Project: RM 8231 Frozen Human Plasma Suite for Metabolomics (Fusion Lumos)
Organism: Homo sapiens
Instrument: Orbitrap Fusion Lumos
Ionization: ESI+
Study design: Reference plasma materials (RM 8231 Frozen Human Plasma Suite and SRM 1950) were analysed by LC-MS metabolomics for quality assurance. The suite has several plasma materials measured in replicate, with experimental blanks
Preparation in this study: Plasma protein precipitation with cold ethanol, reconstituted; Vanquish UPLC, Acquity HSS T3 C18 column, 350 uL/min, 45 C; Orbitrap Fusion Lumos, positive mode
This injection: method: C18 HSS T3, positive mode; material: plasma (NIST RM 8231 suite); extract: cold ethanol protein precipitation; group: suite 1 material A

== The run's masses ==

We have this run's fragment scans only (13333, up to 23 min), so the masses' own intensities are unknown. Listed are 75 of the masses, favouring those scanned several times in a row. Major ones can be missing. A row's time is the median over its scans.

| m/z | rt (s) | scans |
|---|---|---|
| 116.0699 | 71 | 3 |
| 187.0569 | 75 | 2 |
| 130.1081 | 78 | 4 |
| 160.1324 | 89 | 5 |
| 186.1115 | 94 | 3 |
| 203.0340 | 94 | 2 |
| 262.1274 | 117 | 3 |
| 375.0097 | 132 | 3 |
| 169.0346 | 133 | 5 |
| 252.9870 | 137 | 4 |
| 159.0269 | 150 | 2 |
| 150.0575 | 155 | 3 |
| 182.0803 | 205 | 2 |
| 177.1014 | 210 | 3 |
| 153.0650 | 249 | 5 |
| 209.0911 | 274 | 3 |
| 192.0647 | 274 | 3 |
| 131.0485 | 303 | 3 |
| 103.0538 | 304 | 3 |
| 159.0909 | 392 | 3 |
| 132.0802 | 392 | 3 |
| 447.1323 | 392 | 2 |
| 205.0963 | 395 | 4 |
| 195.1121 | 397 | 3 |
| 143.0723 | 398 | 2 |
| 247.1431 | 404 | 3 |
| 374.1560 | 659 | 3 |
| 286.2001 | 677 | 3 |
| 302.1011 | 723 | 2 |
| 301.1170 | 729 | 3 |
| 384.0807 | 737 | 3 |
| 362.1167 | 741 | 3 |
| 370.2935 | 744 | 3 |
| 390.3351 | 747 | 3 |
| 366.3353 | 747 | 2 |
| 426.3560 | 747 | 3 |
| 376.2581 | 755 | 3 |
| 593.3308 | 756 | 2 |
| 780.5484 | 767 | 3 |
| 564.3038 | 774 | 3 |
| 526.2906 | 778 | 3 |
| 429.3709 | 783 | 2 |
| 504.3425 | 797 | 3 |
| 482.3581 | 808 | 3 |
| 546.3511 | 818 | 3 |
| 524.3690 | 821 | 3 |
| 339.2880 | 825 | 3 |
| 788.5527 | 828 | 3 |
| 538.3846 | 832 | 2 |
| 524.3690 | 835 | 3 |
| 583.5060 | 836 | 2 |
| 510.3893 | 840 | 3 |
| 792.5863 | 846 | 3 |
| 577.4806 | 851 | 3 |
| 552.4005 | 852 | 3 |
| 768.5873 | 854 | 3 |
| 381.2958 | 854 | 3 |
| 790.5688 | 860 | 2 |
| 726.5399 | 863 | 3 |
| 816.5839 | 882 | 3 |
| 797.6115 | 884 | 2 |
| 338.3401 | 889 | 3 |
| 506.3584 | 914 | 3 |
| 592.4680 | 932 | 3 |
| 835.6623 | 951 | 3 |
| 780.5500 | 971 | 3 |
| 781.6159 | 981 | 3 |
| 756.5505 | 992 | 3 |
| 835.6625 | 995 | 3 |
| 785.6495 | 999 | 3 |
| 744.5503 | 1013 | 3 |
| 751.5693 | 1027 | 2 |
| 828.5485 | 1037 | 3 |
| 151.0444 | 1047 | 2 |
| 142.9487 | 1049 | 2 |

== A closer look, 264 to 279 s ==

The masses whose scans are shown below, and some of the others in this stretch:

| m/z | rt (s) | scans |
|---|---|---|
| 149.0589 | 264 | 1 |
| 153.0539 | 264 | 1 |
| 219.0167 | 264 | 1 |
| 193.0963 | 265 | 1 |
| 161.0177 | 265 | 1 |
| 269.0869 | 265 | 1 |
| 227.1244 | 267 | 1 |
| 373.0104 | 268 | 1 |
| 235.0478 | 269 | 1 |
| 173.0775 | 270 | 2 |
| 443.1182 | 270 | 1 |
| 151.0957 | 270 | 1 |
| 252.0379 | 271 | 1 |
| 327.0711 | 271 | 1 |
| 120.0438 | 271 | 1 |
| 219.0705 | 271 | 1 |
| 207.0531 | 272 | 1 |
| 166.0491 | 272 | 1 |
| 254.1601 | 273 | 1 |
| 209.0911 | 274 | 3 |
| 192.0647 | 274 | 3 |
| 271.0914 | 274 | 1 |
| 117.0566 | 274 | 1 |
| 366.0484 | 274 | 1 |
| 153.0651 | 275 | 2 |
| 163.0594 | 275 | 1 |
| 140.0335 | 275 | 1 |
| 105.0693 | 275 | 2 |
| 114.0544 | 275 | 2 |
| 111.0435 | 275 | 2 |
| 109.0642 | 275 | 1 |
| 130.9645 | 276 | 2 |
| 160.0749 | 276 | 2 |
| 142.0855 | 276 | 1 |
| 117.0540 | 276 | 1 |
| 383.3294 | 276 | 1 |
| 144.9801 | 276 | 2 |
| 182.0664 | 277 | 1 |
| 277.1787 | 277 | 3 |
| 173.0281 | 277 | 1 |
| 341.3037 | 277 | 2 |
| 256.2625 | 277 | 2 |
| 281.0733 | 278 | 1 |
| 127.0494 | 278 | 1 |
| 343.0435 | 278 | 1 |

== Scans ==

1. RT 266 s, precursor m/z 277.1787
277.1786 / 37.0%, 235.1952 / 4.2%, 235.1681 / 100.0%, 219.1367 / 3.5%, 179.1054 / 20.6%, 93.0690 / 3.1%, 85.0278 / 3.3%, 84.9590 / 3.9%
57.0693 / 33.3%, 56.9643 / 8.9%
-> [M+H]+ of C17H24O3; a weak lead is (2,6-ditert-butyl-4-formylphenyl) acetate, CC(=O)Oc1c(C(C)(C)C)cc(C=O)cc1C(C)(C)C or something close to it. Estimated probability 0.50.
Peaks:
  277.1786: C17H25O3+ (precursor)
  235.1681: C15H23O2+ (loss of C2H2O)
  179.1054: C11H15O2+ (loss of C6H10O)
  57.0693: C4H9+
Possible structures for C17H24O3 [M+H]+ (probability):
  (2,6-ditert-butyl-4-formylphenyl) acetate, CC(=O)Oc1c(C(C)(C)C)cc(C=O)cc1C(C)(C)C (29%)
  (2,4-ditert-butyl-6-formylphenyl) acetate, CC(=O)Oc1c(C=O)cc(C(C)(C)C)cc1C(C)(C)C (5%)
  (3,6-ditert-butyl-2-formylphenyl) acetate, CC(=O)Oc1c(C(C)(C)C)ccc(C(C)(C)C)c1C=O (3%)
  CC(=O)OC=C1C=C(C(C)(C)C)C(=O)C(C(C)(C)C)=C1 (3%)
  none of these (60%)

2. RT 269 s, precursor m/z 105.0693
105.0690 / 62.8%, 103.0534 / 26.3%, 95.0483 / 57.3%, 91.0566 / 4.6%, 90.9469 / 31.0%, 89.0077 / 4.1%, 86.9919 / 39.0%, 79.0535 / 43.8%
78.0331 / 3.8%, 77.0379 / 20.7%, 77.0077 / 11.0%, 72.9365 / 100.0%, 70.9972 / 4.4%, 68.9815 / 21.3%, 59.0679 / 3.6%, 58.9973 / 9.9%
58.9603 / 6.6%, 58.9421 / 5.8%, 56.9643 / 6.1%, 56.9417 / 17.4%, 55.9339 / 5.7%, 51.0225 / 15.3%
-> Tentative composition C8H9+.

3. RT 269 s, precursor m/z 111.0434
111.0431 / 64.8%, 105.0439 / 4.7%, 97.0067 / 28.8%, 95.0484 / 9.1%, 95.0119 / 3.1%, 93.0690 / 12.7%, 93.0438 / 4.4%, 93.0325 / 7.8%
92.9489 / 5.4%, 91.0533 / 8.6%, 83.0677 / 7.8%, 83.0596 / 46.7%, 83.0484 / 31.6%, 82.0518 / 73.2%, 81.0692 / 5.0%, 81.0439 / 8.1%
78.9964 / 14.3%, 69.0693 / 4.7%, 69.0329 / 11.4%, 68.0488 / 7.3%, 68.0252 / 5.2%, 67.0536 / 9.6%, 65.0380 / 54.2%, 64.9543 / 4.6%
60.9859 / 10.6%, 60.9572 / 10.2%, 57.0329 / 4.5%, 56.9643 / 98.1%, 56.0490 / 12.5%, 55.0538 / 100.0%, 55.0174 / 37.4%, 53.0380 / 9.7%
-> Likely formula C6H6O2 ([M+H]+, ion C6H7O2+).

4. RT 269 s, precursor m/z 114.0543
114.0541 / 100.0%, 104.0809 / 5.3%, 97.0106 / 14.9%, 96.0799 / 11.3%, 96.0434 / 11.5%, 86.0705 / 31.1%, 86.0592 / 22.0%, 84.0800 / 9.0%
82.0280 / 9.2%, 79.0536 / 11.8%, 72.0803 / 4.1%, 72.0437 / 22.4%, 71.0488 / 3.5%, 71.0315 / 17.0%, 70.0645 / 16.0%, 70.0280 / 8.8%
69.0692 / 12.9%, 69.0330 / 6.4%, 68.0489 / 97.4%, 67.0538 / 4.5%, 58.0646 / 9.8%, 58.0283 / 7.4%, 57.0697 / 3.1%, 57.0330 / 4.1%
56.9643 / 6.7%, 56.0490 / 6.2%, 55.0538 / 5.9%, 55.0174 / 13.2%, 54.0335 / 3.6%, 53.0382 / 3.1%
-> Likely formula C5H7NO2 ([M+H]+, ion C5H8NO2+). Estimated probability 0.87.
Peaks:
  114.0541: C5H8NO2+ (precursor)
  96.0434: C5H6NO+ (loss of H2O)
  86.0592: C4H8NO+ (loss of CO)
  82.0280: C4H4NO+ (loss of CH4O)
  72.0437: C3H6NO+ (loss of C2H2O)
  70.0645: C4H8N+ (loss of CO2)
  70.0280: C3H4NO+ (loss of C2H4O)
  69.0330: C4H5O+ (loss of CH3NO)
  68.0489: C4H6N+ (loss of CH2O2)
  58.0646: C3H8N+ (loss of C2O2)
  58.0283: C2H4NO+ (loss of C3H4O)
  57.0330: C3H5O+ (loss of C2H3NO)
  56.0490: C3H6N+ (loss of C2H2O2)
  55.0538: C4H7+ (loss of CHNO2)
  55.0174: C3H3O+ (loss of C2H5NO)

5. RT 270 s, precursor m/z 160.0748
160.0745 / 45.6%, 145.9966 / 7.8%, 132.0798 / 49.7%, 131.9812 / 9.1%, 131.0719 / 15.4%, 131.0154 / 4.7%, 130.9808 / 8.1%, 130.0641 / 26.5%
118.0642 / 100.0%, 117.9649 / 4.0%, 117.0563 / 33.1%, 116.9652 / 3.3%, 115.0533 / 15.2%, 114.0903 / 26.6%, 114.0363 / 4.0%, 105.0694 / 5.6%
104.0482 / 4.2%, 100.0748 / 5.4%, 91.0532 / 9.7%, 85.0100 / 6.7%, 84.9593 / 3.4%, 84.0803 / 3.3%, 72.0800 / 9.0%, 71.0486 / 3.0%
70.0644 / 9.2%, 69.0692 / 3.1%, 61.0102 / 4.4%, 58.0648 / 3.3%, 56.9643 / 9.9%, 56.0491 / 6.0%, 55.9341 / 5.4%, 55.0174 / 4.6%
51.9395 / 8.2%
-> [M+H]+ of C10H9NO; probably Indole-3-acetaldehyde, O=CCc1c[nH]c2ccccc12 or a near isomer. Estimated probability 0.75. Class: Indoles and derivatives.
Peaks:
  160.0745: C10H10NO+ (precursor)
  132.0798: C9H10N+ (loss of CO)
  131.0719: C9H9N+•
  130.0641: C9H8N+ (loss of CH2O)
  118.0642: C8H8N+ (loss of C2H2O)
  117.0563: C8H7N+•
  115.0533: C9H7+ (loss of CH3NO)
  105.0694: C8H9+ (loss of C2HNO)
  104.0482: C7H6N+ (loss of C3H4O)
  91.0532: C7H7+ (loss of C3H3NO)
  56.0491: C3H6N+
  55.0174: C3H3O+
Possible structures for C10H9NO [M+H]+ (probability):
  Indole-3-acetaldehyde, O=CCc1c[nH]c2ccccc12 (39%)
  none of these (61%)

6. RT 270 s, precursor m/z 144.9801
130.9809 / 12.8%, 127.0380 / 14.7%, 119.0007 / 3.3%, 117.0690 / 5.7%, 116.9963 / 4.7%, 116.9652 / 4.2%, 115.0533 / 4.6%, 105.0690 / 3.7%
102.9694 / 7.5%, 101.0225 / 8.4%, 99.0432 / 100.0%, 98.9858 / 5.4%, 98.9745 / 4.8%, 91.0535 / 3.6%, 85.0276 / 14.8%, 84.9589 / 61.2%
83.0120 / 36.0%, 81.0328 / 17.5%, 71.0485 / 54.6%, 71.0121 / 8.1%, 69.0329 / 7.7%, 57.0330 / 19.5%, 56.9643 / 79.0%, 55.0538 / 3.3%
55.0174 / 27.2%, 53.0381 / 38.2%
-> Neutral losses: C2H4O2 to 84.9589. No confident formula. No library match.

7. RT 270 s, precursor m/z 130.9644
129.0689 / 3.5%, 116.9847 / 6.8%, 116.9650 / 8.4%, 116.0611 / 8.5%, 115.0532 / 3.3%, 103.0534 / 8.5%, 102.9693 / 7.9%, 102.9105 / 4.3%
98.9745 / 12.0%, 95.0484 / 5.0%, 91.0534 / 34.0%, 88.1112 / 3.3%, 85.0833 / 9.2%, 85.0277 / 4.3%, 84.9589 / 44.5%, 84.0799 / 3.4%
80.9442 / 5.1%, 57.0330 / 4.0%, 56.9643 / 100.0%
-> Reads as calcium adduct ion (CaC2H3O4+). This scan alone may not settle the call. Estimated probability 0.83.

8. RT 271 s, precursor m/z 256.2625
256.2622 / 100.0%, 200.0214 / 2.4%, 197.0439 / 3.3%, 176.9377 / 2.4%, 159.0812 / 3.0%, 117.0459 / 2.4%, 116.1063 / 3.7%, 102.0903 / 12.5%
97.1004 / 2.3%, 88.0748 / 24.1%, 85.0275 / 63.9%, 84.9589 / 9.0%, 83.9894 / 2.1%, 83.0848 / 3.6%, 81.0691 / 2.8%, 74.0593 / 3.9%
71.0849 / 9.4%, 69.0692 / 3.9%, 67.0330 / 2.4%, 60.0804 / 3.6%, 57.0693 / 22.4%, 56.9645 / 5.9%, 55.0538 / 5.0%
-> The ion is C16H34NO+.

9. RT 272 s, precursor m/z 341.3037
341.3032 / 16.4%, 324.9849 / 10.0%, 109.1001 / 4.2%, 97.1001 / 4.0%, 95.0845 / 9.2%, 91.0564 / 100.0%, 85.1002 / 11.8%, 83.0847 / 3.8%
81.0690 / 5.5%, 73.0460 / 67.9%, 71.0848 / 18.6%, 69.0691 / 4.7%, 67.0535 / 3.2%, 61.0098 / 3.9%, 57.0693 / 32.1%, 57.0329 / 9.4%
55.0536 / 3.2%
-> The ion is C21H41O3+. This scan alone may not settle the call. Some main peaks are unassigned, so the spectrum may be mixed.

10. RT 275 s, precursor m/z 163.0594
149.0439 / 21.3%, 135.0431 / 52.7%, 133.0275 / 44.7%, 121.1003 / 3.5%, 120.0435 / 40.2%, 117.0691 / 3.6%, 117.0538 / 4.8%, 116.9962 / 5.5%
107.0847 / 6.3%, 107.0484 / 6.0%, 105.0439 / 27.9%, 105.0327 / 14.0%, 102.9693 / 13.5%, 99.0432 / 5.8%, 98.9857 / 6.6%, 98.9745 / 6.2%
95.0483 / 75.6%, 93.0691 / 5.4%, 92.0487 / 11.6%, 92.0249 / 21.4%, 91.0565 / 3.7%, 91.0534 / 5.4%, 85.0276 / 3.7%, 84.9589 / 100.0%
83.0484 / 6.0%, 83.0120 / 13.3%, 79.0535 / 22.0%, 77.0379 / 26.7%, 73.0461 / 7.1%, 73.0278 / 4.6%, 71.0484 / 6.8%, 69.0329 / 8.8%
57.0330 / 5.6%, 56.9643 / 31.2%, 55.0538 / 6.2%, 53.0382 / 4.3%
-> Tentative composition C6H11O5+. Some main peaks are unassigned, so the spectrum may be mixed.

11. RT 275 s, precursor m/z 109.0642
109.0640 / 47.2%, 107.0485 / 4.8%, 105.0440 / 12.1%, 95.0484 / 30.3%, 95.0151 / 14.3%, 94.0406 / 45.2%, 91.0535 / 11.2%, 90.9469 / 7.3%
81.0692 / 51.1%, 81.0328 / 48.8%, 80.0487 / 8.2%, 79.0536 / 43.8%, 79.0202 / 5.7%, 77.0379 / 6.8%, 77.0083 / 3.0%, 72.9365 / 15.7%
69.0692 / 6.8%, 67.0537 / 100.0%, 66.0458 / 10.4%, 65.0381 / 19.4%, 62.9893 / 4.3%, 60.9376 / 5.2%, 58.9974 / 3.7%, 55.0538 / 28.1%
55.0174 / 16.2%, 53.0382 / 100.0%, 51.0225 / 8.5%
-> Likely formula C7H8O ([M+H]+, ion C7H9O+). Estimated probability 0.89.
Peaks:
  109.0640: C7H9O+ (precursor)
  95.0484: C6H7O+ (loss of CH2)
  94.0406: C6H6O+•
  91.0535: C7H7+ (loss of H2O)
  81.0692: C6H9+ (loss of CO)
  81.0328: C5H5O+ (loss of C2H4)
  79.0536: C6H7+ (loss of CH2O)
  77.0379: C6H5+ (loss of CH4O)
  67.0537: C5H7+ (loss of C2H2O)
  65.0381: C5H5+ (loss of C2H4O)
  55.0538: C4H7+ (loss of C3H2O)
  55.0174: C3H3O+ (loss of C4H6)
  53.0382: C4H5+ (loss of C3H4O)
  51.0225: C4H3+ (loss of C3H6O)

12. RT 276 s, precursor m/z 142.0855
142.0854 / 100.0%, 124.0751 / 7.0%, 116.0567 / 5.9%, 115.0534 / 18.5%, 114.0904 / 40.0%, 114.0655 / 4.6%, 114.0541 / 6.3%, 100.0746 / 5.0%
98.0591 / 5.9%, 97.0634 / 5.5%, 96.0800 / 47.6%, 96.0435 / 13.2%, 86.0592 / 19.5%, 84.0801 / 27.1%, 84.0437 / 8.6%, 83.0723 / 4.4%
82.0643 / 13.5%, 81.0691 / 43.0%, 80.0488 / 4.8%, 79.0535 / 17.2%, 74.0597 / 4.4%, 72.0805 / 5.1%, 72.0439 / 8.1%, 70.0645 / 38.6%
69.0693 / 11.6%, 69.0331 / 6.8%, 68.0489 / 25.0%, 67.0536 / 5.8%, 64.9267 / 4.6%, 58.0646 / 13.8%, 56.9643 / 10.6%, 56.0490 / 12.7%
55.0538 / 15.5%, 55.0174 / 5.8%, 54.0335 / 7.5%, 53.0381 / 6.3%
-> The ion is C7H12NO2+. Estimated probability 0.99.
Peaks:
  142.0854: C7H12NO2+ (precursor)
  124.0751: C7H10NO+ (loss of H2O)
  114.0904: C6H12NO+ (loss of CO)
  114.0541: C5H8NO2+ (loss of C2H4)
  100.0746: C5H10NO+ (loss of C2H2O)
  98.0591: C5H8NO+ (loss of C2H4O)
  97.0634: C6H9O+ (loss of CH3NO)
  96.0800: C6H10N+ (loss of CH2O2)
  96.0435: C5H6NO+ (loss of C2H6O)
  86.0592: C4H8NO+ (loss of C3H4O)
  84.0801: C5H10N+ (loss of C2H2O2)
  84.0437: C4H6NO+ (loss of C3H6O)
  82.0643: C5H8N+ (loss of C2H4O2)
  81.0691: C6H9+ (loss of CH3NO2)
  80.0488: C5H6N+ (loss of C2H6O2)
  79.0535: C6H7+ (loss of CH5NO2)
  74.0597: C3H8NO+ (loss of C4H4O)
  72.0805: C4H10N+ (loss of C3H2O2)
  72.0439: C3H6NO+ (loss of C4H6O)
  70.0645: C4H8N+ (loss of C3H4O2)
  69.0693: C5H9+ (loss of C2H3NO2)
  69.0331: C4H5O+ (loss of C3H7NO)
  68.0489: C4H6N+ (loss of C3H6O2)
  67.0536: C5H7+ (loss of C2H5NO2)
  58.0646: C3H8N+ (loss of C4H4O2)
  56.0490: C3H6N+ (loss of C4H6O2)
  55.0538: C4H7+ (loss of C3H5NO2)
  55.0174: C3H3O+ (loss of C4H9NO)
  54.0335: C3H4N+ (loss of C4H8O2)
  53.0381: C4H5+ (loss of C3H7NO2)

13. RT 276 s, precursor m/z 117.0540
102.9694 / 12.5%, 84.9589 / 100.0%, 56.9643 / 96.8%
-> Tentative composition C5H9O3+. The call may need more than this one scan. Some main peaks are unassigned, so the spectrum may be mixed.

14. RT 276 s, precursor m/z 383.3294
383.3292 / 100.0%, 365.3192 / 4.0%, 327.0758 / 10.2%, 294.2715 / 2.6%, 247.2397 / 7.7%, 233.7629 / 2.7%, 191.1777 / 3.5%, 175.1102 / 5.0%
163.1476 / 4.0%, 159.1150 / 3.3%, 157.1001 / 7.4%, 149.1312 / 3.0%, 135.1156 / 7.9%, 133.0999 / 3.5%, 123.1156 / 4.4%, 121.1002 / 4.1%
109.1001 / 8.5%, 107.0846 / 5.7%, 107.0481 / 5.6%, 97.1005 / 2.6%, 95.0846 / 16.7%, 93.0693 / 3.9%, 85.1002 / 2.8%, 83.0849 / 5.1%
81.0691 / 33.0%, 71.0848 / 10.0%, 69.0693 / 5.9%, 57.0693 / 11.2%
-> [M+H]+ of C27H42O; a weak lead is 3,5-cholestadien-7-one, CC(C)CCCC(C)C1CCC2C3C(=O)C=C4C=CCCC4(C)C3CCC12C or something close to it. Estimated probability 0.51. Class: Steroids and steroid derivatives.
Peaks:
  383.3292: C27H43O+ (precursor)
  247.2397: C18H31+
  191.1777: C14H23+
  175.1102: C12H15O+
  163.1476: C12H19+
  159.1150: C12H15+
  157.1001: C12H13+
  149.1312: C11H17+
  135.1156: C10H15+
  133.0999: C10H13+
  123.1156: C9H15+
  121.1002: C9H13+
  109.1001: C8H13+
  107.0846: C8H11+
  107.0481: C7H7O+
  97.1005: C7H13+
  95.0846: C7H11+
  93.0693: C7H9+
  85.1002: C6H13+
  83.0849: C6H11+
  81.0691: C6H9+
  71.0848: C5H11+
  69.0693: C5H9+
  57.0693: C4H9+
Possible structures for C27H42O [M+H]+ (probability):
  3,5-cholestadien-7-one, CC(C)CCCC(C)C1CCC2C3C(=O)C=C4C=CCCC4(C)C3CCC12C (41%)
  CC(C)CCCC(C)C1CCC2C3=CC=C4CC(=O)CCC4(C)C3CCC21C (20%)
  CC(C)CCCC(C)C1CCC2C3=CC(=O)C4CC=CCC4(C)C3CCC21C (6%)
  none of these (33%)

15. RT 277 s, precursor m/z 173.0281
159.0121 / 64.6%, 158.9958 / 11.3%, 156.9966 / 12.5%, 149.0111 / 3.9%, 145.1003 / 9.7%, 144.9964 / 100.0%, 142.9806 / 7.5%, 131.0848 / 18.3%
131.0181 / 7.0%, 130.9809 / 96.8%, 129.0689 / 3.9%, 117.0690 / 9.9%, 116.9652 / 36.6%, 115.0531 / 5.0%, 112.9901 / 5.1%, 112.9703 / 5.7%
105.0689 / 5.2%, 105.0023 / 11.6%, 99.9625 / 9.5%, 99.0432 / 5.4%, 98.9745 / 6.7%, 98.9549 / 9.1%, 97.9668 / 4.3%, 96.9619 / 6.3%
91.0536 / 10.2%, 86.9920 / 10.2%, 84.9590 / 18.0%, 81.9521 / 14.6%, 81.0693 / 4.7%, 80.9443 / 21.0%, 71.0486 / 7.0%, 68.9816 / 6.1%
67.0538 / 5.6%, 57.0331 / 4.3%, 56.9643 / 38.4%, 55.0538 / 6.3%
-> Reads as inorganic or metal-containing ion. This scan alone may not settle the call. Estimated probability 0.78.

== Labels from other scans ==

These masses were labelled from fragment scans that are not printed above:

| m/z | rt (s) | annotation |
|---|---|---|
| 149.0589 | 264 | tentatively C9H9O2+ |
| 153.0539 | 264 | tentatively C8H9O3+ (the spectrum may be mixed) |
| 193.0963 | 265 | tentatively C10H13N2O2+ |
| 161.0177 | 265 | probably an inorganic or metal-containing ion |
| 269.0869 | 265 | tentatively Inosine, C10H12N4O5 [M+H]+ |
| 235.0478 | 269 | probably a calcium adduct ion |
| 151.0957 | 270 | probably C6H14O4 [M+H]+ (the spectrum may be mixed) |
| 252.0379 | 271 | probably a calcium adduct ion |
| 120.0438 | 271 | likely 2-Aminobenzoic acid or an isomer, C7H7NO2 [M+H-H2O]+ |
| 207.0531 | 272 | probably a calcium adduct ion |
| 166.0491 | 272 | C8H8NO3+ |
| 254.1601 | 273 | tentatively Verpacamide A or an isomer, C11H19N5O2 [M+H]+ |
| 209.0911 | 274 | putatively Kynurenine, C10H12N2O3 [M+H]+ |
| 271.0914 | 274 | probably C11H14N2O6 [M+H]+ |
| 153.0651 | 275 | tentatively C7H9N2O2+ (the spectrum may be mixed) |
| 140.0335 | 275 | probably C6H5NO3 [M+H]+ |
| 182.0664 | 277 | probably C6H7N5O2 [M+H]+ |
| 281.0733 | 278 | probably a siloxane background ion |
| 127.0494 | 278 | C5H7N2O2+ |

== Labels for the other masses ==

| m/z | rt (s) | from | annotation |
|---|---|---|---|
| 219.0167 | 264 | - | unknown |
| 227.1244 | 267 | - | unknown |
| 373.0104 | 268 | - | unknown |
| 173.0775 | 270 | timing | probably [M+Na]+ of the molecule that gives 151.0957 (C6H14O4) |
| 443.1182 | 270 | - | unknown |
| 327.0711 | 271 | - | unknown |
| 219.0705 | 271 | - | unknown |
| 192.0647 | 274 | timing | probably [M+H-NH3]+ of the molecule that gives 209.0911 (putatively Kynurenine) |
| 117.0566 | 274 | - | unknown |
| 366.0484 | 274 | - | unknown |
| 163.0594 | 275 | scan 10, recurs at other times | tentatively C6H11O5+ (the spectrum may be mixed) (perhaps background, or a peak's tail) |
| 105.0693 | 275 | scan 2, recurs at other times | tentatively C8H9+ (perhaps background, or a peak's tail) |
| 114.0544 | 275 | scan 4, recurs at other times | probably C5H7NO2 [M+H]+ (perhaps background, or a peak's tail) |
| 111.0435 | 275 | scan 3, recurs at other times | probably C6H6O2 [M+H]+ (perhaps background, or a peak's tail) |
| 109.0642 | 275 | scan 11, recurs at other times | probably C7H8O [M+H]+ (perhaps background, or a peak's tail) |
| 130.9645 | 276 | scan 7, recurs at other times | probably a calcium adduct ion (perhaps background, or a peak's tail) |
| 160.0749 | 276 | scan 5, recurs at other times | likely Indole-3-acetaldehyde or an isomer, C10H9NO [M+H]+ (perhaps background, or a peak's tail) |
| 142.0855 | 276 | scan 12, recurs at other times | C7H12NO2+ (perhaps background, or a peak's tail) |
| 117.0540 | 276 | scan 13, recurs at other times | tentatively C5H9O3+ (the spectrum may be mixed) (perhaps background, or a peak's tail) |
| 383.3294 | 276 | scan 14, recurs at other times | tentatively 3,5-cholestadien-7-one or an isomer, C27H42O [M+H]+ (perhaps background, or a peak's tail) |
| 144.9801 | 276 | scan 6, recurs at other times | unknown (perhaps background, or a peak's tail) |
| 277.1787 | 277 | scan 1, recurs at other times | tentatively (2,6-ditert-butyl-4-formylphenyl) acetate or an isomer, C17H24O3 [M+H]+, usually a lab contaminant (perhaps background, or a peak's tail) |
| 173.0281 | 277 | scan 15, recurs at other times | probably an inorganic or metal-containing ion (perhaps background, or a peak's tail) |
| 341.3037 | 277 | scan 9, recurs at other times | probably C21H41O3+ (the spectrum may be mixed) (perhaps background, or a peak's tail) |
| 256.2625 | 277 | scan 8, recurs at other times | probably C16H34NO+ (perhaps background, or a peak's tail) |
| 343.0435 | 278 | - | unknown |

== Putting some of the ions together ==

- At 270 s, 2 masses probably come from one molecule, C6H14O4: 151.0957 [M+H]+ and 173.0775 [M+Na]+.
- At 274 s, 2 masses probably come from one molecule, putatively Kynurenine (C10H12N2O3): 209.0911 [M+H]+ and 192.0647 [M+H-NH3]+.